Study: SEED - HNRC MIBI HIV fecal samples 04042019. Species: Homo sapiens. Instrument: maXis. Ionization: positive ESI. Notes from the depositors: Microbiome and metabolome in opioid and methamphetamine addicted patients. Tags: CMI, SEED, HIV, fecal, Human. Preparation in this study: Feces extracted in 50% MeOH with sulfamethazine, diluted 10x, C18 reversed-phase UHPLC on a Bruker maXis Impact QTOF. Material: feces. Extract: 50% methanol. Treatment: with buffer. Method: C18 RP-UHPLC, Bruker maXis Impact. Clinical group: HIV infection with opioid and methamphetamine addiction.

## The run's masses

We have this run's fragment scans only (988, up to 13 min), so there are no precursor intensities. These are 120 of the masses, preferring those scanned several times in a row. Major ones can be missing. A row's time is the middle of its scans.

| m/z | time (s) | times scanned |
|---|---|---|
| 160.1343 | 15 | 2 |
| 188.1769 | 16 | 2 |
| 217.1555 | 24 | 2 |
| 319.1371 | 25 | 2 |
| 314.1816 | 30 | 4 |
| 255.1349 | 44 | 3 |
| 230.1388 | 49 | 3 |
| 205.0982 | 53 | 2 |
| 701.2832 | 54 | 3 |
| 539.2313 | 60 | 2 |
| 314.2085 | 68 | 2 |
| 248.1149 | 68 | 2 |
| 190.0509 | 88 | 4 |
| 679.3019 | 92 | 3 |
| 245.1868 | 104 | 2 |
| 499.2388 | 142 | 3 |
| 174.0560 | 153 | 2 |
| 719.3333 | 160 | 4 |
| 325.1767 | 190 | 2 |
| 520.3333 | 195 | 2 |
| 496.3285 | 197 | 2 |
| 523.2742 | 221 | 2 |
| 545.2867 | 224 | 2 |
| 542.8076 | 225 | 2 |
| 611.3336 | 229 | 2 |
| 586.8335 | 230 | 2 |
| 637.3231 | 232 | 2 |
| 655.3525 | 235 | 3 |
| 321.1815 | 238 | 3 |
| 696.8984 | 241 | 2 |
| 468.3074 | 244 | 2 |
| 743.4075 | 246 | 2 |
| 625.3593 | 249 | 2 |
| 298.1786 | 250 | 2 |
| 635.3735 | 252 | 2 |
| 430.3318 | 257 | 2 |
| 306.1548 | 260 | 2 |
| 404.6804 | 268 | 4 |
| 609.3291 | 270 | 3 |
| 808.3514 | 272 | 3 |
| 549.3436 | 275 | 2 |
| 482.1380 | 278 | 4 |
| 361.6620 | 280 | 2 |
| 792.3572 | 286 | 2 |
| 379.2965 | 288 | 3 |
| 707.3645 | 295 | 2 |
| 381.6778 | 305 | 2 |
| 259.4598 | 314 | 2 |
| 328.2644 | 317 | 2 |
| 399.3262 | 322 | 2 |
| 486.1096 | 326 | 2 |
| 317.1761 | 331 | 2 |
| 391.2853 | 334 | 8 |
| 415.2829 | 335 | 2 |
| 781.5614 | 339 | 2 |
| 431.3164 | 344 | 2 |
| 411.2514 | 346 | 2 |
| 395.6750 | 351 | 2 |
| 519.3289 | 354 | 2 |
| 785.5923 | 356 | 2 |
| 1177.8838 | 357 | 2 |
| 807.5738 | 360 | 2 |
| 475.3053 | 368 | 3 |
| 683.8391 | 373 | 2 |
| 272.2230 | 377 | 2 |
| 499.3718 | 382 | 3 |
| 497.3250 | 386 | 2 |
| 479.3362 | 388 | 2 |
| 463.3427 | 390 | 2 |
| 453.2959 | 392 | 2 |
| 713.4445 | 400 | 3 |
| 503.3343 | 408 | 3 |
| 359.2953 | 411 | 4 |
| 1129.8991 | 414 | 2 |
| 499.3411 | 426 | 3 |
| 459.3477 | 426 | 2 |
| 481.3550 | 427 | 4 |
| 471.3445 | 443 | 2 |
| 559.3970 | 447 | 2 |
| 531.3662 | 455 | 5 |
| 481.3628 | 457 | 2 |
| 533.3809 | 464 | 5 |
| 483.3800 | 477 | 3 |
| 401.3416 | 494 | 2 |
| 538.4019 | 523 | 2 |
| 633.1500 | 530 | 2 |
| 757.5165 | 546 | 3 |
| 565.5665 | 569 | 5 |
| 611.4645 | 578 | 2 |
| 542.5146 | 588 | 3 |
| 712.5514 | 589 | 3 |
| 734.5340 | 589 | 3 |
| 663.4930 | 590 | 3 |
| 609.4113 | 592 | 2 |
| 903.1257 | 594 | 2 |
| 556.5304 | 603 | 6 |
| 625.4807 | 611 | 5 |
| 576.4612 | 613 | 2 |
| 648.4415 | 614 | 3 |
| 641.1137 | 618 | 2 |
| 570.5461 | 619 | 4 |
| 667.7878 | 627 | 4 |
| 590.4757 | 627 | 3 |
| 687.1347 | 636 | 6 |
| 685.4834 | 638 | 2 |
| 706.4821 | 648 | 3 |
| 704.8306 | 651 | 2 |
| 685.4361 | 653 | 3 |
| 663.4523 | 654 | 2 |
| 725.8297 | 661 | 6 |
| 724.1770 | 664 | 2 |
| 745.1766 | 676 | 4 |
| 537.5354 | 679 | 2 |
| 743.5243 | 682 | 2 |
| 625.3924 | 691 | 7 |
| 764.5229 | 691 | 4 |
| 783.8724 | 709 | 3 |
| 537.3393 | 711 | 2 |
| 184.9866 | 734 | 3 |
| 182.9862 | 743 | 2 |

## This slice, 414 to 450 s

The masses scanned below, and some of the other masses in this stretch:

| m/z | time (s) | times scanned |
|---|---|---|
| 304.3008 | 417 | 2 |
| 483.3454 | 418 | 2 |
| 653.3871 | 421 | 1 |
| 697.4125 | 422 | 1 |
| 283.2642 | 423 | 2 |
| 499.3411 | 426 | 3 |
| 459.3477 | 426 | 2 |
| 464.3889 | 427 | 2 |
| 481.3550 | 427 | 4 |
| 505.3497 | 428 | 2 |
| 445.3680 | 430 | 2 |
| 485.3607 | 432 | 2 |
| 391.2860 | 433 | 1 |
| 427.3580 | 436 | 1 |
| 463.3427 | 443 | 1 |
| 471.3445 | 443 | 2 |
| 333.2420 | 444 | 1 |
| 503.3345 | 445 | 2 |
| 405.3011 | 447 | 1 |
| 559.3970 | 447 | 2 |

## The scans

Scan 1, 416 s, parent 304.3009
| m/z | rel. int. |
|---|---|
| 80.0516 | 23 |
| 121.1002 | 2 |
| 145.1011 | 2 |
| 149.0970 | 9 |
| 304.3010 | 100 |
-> Best ion formula, uncertain: C21H38N+. Likely class: Pyridines and derivatives.
Annotated peaks:
304.3010: precursor
145.1011: C11H13+
80.0516: C5H6N+

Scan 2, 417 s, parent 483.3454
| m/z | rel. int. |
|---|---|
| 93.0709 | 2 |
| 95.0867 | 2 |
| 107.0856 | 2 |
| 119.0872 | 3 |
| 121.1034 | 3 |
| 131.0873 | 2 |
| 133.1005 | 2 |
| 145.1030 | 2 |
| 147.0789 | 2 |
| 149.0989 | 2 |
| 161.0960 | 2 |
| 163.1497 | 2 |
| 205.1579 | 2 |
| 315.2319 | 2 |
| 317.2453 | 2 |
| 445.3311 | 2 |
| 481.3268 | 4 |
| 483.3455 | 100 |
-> Best ion formula, uncertain: C31H47O4+.
Annotated peaks:
483.3455: precursor
445.3311: C28H45O4+ loss of C3H2
315.2319: C21H31O2+ loss of C10H16O2
163.1497: C12H19+
161.0960: C11H13O+
145.1030: C11H13+
133.1005: C10H13+
131.0873: C10H11+
121.1034: C9H13+
119.0872: C9H11+
107.0856: C8H11+
95.0867: C7H11+
93.0709: C7H9+

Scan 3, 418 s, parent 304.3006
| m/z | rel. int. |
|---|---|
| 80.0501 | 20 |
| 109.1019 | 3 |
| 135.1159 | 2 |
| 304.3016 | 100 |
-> Ion formula C21H38N+; adduct and structure open. Likely class: Pyridines and derivatives.
Annotated peaks:
304.3016: precursor
109.1019: C8H13+ loss of C13H25N
80.0501: C5H6N+

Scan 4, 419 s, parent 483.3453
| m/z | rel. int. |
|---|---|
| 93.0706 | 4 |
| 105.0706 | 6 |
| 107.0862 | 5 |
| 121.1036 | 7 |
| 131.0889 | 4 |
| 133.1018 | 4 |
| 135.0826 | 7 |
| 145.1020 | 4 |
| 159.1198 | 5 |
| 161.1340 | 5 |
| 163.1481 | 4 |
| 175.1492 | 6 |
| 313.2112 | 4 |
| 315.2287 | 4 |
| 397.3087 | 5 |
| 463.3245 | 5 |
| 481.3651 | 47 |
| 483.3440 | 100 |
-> Low-mass fragments fit 161.1340 C12H17+, 121.1036 C9H13+, 93.0706 C7H9+.

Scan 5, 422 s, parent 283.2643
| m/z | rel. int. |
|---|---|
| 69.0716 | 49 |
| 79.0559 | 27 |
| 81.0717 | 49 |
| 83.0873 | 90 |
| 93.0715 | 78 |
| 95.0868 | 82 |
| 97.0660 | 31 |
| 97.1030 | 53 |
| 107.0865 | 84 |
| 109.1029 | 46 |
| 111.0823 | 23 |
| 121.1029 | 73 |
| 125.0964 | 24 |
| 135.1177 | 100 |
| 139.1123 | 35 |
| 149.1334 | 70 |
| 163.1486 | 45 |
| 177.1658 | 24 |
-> C18H35O2+; most likely C18H34O2 as [M+H]+. No structure assigned. Likely class: Fatty Acyls.
Annotated peaks:
149.1334: C11H17+
139.1123: C9H15O+ loss of C9H20O
135.1177: C10H15+
125.0964: C8H13O+ loss of C10H22O
121.1029: C9H13+
111.0823: C7H11O+ loss of C11H24O
109.1029: C8H13+ loss of C10H22O2
107.0865: C8H11+
97.1030: C7H13+ loss of C11H22O2
97.0660: C6H9O+ loss of C12H26O
95.0868: C7H11+ loss of C11H24O2
93.0715: C7H9+
83.0873: C6H11+
81.0717: C6H9+
79.0559: C6H7+
69.0716: C5H9+

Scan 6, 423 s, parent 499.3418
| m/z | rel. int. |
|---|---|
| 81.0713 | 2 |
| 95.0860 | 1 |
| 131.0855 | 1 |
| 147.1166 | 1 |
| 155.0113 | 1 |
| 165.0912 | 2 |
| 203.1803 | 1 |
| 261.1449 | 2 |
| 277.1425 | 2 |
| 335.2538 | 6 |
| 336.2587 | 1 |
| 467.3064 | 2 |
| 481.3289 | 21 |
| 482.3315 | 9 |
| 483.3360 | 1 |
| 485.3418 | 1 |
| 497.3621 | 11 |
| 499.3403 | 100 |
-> Ion formula C29H48NaO5+; adduct and structure open. This scan alone may not settle the call.

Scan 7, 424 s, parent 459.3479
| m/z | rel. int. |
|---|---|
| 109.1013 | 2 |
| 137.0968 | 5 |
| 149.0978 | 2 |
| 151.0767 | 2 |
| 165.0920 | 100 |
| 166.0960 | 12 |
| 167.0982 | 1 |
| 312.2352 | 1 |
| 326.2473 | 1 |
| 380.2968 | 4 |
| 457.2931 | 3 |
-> C29H47O4+; most likely C29H46O4 as [M+H]+. No structure assigned. Likely class: Prenol lipids.
Annotated peaks:
165.0920: C10H13O2+
137.0968: C9H13O+

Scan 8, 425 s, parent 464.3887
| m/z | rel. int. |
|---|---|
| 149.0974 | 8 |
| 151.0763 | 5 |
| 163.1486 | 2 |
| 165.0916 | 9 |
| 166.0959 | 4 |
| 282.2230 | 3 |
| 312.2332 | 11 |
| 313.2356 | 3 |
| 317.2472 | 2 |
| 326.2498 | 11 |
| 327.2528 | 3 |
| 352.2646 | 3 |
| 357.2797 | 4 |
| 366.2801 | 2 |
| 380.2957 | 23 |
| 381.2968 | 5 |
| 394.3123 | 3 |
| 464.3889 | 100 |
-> Best ion formula, uncertain: C32H50NO+. This scan alone may not settle the call.
Annotated peaks:
464.3889: precursor
394.3123: C27H40NO+ loss of C5H10
380.2957: C26H38NO+ loss of C6H12
366.2801: C25H36NO+ loss of C7H14
352.2646: C24H34NO+ loss of C8H16
326.2498: C22H32NO+ loss of C10H18
312.2332: C21H30NO+ loss of C11H20
282.2230: C20H28N+ loss of C12H22O
163.1486: C12H19+
149.0974: C10H13O+

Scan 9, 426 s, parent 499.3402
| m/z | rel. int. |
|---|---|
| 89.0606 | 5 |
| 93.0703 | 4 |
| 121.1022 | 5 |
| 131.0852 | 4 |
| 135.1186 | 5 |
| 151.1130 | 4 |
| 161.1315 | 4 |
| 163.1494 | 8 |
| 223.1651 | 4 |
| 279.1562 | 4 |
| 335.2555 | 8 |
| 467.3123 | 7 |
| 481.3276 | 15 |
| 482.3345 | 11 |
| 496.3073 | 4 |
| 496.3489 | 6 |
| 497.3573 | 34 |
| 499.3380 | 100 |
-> C29H48NaO5+; most likely C29H48O5 as [M+Na]+. No structure assigned. Likely class: Prenol lipids. This scan alone may not settle the call.
Possible structures for C29H48O5 [M+Na]+ (probability):
Cc1c(C)c2c(c(C)c1O)CCC(C)(CCCC(C)CCCC(C)(O)CCCC(C)C(=O)O)O2 (in silico): 0.14
CC1=C(C)C(=O)C(CCC(C)(O)CCCC(C)CCCC(C)CCCC(C)C(=O)O)=C(C)C1=O: 0.10
other: 0.76
Annotated peaks:
499.3380: precursor
481.3276: C29H46NaO4+ loss of H2O
467.3123: C28H44NaO4+ loss of CH4O
335.2555: C19H36NaO3+ loss of C10H12O2
279.1562: C14H24NaO4+
163.1494: C12H19+
151.1130: C10H15O+
135.1186: C10H15+
121.1022: C9H13+
93.0703: C7H9+

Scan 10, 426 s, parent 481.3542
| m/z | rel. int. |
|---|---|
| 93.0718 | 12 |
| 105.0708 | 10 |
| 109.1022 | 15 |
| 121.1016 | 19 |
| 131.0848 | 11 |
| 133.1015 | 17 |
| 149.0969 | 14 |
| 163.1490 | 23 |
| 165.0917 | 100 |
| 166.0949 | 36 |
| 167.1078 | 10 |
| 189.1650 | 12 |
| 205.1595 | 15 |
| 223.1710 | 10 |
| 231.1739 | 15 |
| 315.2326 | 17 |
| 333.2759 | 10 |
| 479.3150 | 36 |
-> Best ion formula, uncertain: C28H49O6+. Another ion of the same compound would help confirm this.
Annotated peaks:
231.1739: C16H23O+
223.1710: C14H23O2+
205.1595: C14H21O+
189.1650: C14H21+
167.1078: C10H15O2+
165.0917: C10H13O2+
163.1490: C12H19+
149.0969: C10H13O+
133.1015: C10H13+
131.0848: C10H11+
121.1016: C9H13+
109.1022: C8H13+
105.0708: C8H9+
93.0718: C7H9+

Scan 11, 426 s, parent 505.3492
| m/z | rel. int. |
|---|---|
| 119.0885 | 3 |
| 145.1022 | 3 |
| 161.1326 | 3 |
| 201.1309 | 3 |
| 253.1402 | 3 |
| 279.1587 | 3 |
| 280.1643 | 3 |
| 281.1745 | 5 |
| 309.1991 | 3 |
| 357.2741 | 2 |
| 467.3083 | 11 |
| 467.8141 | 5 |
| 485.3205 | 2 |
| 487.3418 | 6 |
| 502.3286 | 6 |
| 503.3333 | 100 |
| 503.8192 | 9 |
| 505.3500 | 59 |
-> Best ion formula, uncertain: C28H50NaO6+. This scan alone may not settle the call.

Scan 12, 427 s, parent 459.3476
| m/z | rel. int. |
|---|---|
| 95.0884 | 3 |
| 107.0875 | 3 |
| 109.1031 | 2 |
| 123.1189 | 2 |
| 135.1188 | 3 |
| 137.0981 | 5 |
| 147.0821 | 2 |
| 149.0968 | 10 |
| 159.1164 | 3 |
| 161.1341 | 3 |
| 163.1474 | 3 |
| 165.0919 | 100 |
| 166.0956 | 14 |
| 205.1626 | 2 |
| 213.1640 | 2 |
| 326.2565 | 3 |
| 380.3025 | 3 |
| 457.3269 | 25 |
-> Best ion formula, uncertain: C29H47O4+. Likely class: Prenol lipids.
Annotated peaks:
165.0919: C10H13O2+
149.0968: C10H13O+
137.0981: C9H13O+

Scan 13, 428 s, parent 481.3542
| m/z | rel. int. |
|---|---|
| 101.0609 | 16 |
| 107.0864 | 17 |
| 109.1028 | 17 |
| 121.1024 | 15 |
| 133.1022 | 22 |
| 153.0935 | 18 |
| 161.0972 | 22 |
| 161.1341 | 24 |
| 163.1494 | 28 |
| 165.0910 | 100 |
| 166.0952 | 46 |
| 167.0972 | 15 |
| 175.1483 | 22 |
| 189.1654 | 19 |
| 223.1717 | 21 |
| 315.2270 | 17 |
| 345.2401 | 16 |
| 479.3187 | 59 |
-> Low-mass fragments fit 161.1341 C12H17+, 121.1024 C9H13+, 109.1028 C8H13+, 107.0864 C8H11+.

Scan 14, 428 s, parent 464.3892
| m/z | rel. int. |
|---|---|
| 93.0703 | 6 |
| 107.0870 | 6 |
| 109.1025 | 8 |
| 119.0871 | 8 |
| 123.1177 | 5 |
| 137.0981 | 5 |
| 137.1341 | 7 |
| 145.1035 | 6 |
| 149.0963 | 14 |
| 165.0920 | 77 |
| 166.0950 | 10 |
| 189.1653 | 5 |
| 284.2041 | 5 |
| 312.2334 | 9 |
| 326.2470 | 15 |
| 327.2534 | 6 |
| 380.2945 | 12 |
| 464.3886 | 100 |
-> Best ion formula, uncertain: C32H50NO+. This scan alone may not settle the call.

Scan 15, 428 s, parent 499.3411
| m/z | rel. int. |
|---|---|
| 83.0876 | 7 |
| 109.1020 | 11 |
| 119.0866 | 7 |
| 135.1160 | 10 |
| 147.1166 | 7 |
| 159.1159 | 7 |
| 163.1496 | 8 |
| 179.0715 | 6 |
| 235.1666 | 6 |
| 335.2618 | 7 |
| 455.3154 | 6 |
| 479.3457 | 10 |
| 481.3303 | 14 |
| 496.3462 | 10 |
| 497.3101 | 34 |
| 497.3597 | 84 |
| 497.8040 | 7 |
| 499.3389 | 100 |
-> Ion formula C29H48NaO5+; adduct and structure open. This scan alone may not settle the call.

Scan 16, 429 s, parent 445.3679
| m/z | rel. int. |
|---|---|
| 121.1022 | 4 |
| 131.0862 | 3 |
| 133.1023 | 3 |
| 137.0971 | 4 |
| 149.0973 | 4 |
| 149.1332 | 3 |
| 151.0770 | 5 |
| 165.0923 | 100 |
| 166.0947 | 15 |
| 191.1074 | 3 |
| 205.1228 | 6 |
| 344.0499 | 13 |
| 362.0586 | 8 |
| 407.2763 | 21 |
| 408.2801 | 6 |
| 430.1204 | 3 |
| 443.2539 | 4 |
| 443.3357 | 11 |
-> C29H49O3+; most likely C29H48O3 as [M+H]+. No structure assigned. Likely class: Prenol lipids.
Annotated peaks:
205.1228: C13H17O2+
165.0923: C10H13O2+
151.0770: C9H11O2+

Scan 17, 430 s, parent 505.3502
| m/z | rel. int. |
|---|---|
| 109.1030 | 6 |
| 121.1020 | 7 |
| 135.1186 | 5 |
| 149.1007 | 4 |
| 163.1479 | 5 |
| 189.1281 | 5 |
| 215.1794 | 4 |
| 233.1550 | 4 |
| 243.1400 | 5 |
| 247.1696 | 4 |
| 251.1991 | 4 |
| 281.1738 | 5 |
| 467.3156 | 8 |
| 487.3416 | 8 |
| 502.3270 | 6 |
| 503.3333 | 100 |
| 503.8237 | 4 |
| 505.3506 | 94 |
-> Best ion formula, uncertain: C28H50NaO6+. This scan alone may not settle the call.

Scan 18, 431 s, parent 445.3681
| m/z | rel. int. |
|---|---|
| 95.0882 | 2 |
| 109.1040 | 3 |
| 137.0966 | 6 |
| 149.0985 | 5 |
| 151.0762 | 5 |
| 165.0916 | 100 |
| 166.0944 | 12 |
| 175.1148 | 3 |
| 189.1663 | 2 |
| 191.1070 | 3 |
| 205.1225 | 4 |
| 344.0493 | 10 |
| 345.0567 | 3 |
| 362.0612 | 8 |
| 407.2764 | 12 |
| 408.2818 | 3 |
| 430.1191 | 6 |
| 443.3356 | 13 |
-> C29H49O3+; most likely C29H48O3 as [M+H]+. No structure assigned. Likely class: Prenol lipids.
Possible structures for C29H48O3 [M+H]+ (probability):
Cc1c(C)c2c(c(C)c1O)CCC(C)(CCCC(C)CCCC(C)CCCC(C)C=O)O2 (in silico): 0.09
Cc1c(C)c2c(c(C)c1O)CCC(C)(CCCC(C)CCCC(C)CCCC1(C)CO1)O2 (in silico): 0.04
Cc1c(C)c2c(c(C)c1O)CC(=O)C(C)(CCCC(C)CCCC(C)CCCC(C)C)O2: 0.03
other: 0.84
Annotated peaks:
205.1225: C13H17O2+
165.0916: C10H13O2+
151.0762: C9H11O2+
149.0985: C10H13O+
137.0966: C9H13O+

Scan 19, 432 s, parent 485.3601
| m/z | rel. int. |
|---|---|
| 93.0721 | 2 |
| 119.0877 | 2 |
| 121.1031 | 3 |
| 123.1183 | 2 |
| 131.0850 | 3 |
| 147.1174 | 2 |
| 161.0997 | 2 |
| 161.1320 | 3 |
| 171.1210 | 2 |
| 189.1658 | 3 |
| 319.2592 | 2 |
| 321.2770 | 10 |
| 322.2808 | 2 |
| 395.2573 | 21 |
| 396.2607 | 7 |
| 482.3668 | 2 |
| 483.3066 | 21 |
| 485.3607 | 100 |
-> Low-mass fragments fit 123.1183 C9H15+, 121.1031 C9H13+, 93.0721 C7H9+.

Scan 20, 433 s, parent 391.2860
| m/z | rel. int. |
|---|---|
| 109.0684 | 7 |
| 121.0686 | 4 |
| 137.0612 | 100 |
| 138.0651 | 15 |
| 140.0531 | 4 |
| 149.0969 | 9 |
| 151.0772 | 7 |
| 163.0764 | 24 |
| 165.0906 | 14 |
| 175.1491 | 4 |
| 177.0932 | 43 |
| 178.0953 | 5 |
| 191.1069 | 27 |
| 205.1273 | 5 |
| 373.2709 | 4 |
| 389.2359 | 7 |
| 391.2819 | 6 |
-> C24H39O4+; most likely C24H38O4 as [M+H]+. No structure assigned.
Annotated peaks:
191.1069: C12H15O2+
177.0932: C11H13O2+
175.1491: C13H19+
165.0906: C10H13O2+
163.0764: C10H11O2+
151.0772: C9H11O2+
149.0969: C10H13O+
137.0612: C8H9O2+

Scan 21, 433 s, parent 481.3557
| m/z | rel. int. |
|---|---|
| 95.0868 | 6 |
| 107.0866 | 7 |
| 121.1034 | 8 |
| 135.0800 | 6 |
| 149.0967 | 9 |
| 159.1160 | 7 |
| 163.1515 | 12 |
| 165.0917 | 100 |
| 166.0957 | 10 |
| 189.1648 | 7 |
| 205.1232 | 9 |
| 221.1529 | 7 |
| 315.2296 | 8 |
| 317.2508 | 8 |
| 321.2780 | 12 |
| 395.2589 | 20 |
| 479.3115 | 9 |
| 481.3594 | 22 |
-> Best ion formula, uncertain: C28H49O6+. Another ion of the same compound would help confirm this.
Annotated peaks:
481.3594: precursor
321.2780: C21H37O2+ loss of C7H12O4
317.2508: C21H33O2+ loss of C7H16O4
205.1232: C13H17O2+
189.1648: C14H21+
165.0917: C10H13O2+
149.0967: C10H13O+
135.0800: C9H11O+
121.1034: C9H13+
107.0866: C8H11+
95.0868: C7H11+

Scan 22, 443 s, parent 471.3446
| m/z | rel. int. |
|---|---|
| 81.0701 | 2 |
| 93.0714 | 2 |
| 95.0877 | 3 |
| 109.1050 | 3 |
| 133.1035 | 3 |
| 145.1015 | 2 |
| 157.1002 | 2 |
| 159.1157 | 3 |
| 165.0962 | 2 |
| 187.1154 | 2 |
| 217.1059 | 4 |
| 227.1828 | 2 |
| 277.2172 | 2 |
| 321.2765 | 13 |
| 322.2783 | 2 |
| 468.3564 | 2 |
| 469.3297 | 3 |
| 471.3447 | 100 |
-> Low-mass fragments fit 95.0877 C7H11+, 93.0714 C7H9+.

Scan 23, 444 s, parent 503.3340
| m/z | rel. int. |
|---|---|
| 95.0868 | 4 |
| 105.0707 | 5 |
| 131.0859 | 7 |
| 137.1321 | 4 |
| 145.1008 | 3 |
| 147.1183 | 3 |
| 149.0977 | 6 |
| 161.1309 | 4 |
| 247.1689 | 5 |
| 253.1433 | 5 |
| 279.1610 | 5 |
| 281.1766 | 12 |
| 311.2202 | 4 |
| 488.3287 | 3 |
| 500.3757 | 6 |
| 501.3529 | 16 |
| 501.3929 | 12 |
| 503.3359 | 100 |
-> Best ion formula, uncertain: C28H48NaO6+. Another ion of the same compound would help confirm this.
Annotated peaks:
503.3359: precursor
311.2202: C16H32NaO4+ loss of C12H16O2
149.0977: C10H13O+
147.1183: C11H15+
131.0859: C10H11+
105.0707: C8H9+
95.0868: C7H11+

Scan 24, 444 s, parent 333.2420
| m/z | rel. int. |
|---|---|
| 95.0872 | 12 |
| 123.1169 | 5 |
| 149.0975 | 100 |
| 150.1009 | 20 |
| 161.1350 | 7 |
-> Best ion formula, uncertain: C21H33O3+.
Annotated peaks:
161.1350: C12H17+ loss of C9H16O3
149.0975: C10H13O+ loss of C11H20O2
123.1169: C9H15+
95.0872: C7H11+

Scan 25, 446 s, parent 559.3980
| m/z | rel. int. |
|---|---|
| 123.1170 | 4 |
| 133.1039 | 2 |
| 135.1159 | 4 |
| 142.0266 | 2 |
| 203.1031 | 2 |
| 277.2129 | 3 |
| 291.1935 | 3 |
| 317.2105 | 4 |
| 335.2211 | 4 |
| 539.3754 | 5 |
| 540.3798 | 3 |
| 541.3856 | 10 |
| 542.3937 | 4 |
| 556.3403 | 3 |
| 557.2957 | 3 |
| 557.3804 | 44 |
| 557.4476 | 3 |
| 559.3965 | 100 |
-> Best ion formula, uncertain: C32H56NaO6+. This scan alone may not settle the call.

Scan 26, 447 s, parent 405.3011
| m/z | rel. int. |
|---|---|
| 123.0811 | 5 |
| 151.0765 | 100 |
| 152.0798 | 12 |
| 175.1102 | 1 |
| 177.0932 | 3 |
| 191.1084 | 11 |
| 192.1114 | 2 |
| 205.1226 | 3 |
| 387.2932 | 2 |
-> Ion formula C25H41O4+; adduct and structure open. Likely class: Prenol lipids.
Annotated peaks:
191.1084: C12H15O2+
151.0765: C9H11O2+
123.0811: C8H11O+

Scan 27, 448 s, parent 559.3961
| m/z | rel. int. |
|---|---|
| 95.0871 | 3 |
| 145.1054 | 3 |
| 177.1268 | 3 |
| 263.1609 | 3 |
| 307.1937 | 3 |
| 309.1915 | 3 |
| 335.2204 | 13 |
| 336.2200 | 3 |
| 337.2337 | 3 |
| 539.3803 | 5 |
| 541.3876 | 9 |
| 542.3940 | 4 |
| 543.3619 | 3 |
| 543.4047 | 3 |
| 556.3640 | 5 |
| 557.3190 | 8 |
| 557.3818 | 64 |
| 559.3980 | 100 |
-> Best ion formula, uncertain: C32H56NaO6+. This scan alone may not settle the call.

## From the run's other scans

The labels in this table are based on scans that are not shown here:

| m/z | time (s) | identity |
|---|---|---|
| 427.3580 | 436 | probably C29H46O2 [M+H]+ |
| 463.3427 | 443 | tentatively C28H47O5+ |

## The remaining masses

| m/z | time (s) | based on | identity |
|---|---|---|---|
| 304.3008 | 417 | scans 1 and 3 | tentatively C21H38N+ |
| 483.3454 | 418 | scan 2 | tentatively C31H47O4+ |
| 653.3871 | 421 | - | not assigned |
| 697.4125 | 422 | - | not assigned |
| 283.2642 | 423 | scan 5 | probably C18H34O2 [M+H]+ |
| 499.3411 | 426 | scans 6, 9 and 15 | probably C29H48O5 [M+Na]+ |
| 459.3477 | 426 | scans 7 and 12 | probably C29H46O4 [M+H]+ |
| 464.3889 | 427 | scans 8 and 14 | tentatively C32H50NO+ |
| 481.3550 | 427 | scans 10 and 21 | tentatively C28H49O6+ |
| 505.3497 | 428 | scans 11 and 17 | tentatively C28H50NaO6+ |
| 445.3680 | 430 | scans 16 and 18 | probably C29H48O3 [M+H]+ |
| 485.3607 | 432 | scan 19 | not assigned |
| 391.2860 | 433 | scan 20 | probably C24H38O4 [M+H]+ |
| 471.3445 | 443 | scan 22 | not assigned |
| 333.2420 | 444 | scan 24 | tentatively C21H33O3+ |
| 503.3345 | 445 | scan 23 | tentatively C28H48NaO6+ |
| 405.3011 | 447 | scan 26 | C25H41O4+ |
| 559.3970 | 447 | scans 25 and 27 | tentatively C32H56NaO6+ |